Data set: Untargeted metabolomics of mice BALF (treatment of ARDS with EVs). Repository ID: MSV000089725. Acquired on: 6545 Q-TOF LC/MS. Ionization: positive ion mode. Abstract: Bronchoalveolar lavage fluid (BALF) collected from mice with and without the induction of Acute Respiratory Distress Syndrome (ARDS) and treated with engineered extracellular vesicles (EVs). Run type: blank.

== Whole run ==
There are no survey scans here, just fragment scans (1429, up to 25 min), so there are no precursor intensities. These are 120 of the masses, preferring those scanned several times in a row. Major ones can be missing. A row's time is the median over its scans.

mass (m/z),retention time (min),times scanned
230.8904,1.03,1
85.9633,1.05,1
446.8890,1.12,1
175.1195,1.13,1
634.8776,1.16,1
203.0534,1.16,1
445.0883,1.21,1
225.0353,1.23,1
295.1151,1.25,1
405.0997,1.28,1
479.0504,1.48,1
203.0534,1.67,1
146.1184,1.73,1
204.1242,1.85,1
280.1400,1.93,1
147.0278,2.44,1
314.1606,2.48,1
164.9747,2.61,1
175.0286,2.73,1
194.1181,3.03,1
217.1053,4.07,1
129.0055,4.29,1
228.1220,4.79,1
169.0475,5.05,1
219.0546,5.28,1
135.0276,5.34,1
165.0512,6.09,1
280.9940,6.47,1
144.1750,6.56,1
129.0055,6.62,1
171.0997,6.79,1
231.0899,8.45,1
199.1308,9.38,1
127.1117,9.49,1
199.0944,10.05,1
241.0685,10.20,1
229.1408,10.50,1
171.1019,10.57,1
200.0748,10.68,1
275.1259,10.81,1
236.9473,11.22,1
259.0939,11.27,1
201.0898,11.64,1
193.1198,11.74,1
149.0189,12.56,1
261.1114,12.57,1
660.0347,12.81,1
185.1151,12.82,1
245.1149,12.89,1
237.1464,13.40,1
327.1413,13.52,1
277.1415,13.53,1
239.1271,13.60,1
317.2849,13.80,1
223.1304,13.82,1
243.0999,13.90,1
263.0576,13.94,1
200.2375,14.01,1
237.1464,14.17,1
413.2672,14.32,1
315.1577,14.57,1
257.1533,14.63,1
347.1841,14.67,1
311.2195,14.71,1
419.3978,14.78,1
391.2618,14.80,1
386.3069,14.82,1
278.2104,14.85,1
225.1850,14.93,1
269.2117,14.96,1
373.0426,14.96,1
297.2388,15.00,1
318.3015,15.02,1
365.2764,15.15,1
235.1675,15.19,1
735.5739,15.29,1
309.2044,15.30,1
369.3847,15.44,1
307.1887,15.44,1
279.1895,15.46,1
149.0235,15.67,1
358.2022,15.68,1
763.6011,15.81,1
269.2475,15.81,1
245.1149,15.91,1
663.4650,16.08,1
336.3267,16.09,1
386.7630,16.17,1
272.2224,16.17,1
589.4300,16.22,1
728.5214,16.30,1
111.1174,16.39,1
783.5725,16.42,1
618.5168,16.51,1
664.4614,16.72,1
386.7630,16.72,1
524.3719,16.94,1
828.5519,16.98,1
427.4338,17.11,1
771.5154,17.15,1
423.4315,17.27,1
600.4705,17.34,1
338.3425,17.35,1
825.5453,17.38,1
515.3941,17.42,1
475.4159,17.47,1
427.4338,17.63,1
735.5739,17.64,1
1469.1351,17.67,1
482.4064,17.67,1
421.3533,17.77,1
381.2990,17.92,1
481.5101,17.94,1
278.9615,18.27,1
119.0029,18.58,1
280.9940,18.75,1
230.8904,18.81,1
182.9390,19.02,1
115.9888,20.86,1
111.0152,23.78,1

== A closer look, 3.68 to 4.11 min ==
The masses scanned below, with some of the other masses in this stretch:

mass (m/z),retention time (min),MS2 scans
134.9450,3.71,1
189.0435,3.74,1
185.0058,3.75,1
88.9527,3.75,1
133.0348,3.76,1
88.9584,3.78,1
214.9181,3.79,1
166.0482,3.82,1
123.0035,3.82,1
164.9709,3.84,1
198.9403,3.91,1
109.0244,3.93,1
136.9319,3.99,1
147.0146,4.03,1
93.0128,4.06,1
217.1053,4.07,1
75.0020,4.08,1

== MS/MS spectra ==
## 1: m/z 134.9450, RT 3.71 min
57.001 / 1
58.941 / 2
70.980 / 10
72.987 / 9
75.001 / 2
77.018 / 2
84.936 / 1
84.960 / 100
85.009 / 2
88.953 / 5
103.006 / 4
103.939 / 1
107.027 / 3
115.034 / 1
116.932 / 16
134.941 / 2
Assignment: Reads as inorganic or metal-containing ion.

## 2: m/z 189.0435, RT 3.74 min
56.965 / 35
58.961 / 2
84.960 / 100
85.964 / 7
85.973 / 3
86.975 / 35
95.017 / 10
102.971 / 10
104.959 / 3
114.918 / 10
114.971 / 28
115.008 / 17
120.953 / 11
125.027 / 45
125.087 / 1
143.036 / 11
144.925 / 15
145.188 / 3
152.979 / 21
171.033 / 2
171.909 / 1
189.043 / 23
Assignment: Reads as calcium adduct ion (CaC6H13O4+).

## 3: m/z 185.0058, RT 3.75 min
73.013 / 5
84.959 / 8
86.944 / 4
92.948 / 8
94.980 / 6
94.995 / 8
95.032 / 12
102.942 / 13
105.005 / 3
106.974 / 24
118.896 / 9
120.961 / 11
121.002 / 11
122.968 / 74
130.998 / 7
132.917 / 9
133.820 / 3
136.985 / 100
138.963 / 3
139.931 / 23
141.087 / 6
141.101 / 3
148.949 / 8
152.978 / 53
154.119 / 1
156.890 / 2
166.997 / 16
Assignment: Reads as inorganic or metal-containing ion.

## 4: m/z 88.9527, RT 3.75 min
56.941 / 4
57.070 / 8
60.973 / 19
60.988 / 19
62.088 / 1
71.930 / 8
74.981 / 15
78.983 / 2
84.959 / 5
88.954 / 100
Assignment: Reads as inorganic or metal-containing ion.

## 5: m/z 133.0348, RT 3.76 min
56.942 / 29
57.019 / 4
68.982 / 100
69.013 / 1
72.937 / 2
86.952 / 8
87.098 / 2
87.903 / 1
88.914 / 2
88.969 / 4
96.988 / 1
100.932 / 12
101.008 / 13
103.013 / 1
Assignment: Reads as magnesium adduct ion (MgC3H9O4+).

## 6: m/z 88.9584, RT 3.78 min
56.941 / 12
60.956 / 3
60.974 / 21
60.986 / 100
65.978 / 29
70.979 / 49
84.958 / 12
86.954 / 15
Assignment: Reads as inorganic or metal-containing ion.

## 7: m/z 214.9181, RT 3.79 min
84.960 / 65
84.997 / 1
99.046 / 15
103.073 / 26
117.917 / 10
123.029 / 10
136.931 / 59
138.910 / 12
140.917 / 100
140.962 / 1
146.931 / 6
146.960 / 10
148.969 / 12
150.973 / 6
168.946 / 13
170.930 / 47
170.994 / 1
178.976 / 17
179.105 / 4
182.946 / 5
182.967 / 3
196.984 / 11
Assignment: Reads as inorganic or metal-containing ion.

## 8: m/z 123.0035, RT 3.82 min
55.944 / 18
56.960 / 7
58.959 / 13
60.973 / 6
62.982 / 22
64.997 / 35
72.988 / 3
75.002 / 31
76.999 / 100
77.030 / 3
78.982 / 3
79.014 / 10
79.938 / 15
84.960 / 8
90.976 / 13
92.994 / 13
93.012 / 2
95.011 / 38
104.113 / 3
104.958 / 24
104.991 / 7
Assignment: Reads as inorganic or metal-containing ion. This scan alone may not settle the call.

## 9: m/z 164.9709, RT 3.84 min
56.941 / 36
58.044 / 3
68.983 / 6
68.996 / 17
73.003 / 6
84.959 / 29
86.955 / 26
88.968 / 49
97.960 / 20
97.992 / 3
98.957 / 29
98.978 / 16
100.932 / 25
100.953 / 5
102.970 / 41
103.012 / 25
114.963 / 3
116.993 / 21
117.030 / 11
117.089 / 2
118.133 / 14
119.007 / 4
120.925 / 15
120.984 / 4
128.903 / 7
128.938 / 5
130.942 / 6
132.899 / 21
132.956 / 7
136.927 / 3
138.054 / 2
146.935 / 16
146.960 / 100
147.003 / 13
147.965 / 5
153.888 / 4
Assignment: Tentative composition C3H2ClN2O4+. Much of the strong signal is not assigned to this ion.

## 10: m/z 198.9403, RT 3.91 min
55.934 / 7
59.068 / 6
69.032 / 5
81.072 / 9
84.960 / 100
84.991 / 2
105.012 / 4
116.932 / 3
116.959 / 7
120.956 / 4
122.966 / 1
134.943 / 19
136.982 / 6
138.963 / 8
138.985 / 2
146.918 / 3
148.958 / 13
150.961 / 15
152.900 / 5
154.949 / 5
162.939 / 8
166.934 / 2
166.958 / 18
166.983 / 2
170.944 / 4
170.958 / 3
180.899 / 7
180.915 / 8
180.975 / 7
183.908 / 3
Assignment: Reads as inorganic or metal-containing ion.

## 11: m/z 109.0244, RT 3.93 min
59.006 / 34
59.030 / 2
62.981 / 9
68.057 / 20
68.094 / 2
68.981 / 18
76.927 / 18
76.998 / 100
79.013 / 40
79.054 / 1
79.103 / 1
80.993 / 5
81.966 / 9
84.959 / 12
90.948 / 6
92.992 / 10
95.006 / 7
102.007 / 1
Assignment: Losses from the precursor: CH2O to 79.013, CH4O to 76.998. Formula: undetermined. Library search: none.

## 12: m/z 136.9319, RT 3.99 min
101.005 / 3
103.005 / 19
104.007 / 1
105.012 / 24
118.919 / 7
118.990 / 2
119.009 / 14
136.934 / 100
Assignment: Reads as inorganic or metal-containing ion. This scan alone may not settle the call.

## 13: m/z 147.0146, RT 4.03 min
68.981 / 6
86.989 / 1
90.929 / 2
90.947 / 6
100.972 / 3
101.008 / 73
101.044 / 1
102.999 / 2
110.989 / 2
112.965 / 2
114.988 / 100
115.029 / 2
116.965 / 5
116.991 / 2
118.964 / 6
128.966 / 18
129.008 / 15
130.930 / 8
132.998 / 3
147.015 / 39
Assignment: Reads as inorganic or metal-containing ion.

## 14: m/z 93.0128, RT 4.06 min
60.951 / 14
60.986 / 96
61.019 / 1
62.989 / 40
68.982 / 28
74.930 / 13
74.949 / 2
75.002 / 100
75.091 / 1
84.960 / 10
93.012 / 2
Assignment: Likely formula CH4N2OS ([M+H]+, ion CH5N2OS+).
Chance of each structure for CH4N2OS [M+H]+: 0.11 hydroxythiourea, NC(=S)NO; 0.07 diazenyl-methyl-oxidosulfanium, C[S+]([O-])N=N; 0.04 hydroxy (1E)-N-aminomethanimidothioate, NN=CSO; 0.03 hydroxy carbamimidothioate, N=C(N)SO; 0.03 methoxysulfanyldiazene, COSN=N; 0.72 none of these

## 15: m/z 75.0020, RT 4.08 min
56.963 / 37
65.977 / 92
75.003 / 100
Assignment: Tentative composition CH3N2S+. This ion alone may not settle the call.

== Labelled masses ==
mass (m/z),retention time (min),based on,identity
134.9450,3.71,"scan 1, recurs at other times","probably an inorganic or metal-containing ion (perhaps background, or a peak's tail)"
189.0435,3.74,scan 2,probably a calcium adduct ion
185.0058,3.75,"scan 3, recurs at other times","probably an inorganic or metal-containing ion (perhaps background, or a peak's tail)"
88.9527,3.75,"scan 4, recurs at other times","probably an inorganic or metal-containing ion (perhaps background, or a peak's tail)"
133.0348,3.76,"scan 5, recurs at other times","probably a magnesium adduct ion (perhaps background, or a peak's tail)"
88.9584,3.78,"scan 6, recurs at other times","probably an inorganic or metal-containing ion (perhaps background, or a peak's tail)"
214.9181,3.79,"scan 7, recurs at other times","probably an inorganic or metal-containing ion (perhaps background, or a peak's tail)"
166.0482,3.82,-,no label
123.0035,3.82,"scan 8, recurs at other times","probably an inorganic or metal-containing ion (perhaps background, or a peak's tail)"
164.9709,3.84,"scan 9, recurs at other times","tentatively C3H2ClN2O4+ (the spectrum may be mixed) (perhaps background, or a peak's tail)"
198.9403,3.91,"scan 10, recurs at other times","probably an inorganic or metal-containing ion (perhaps background, or a peak's tail)"
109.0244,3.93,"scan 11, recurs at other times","no label (perhaps background, or a peak's tail)"
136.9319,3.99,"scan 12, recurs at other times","probably an inorganic or metal-containing ion (perhaps background, or a peak's tail)"
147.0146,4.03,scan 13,probably an inorganic or metal-containing ion
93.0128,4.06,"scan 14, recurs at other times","probably CH4N2OS [M+H]+ (perhaps background, or a peak's tail)"
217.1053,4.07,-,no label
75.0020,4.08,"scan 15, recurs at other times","tentatively CH3N2S+ (perhaps background, or a peak's tail)"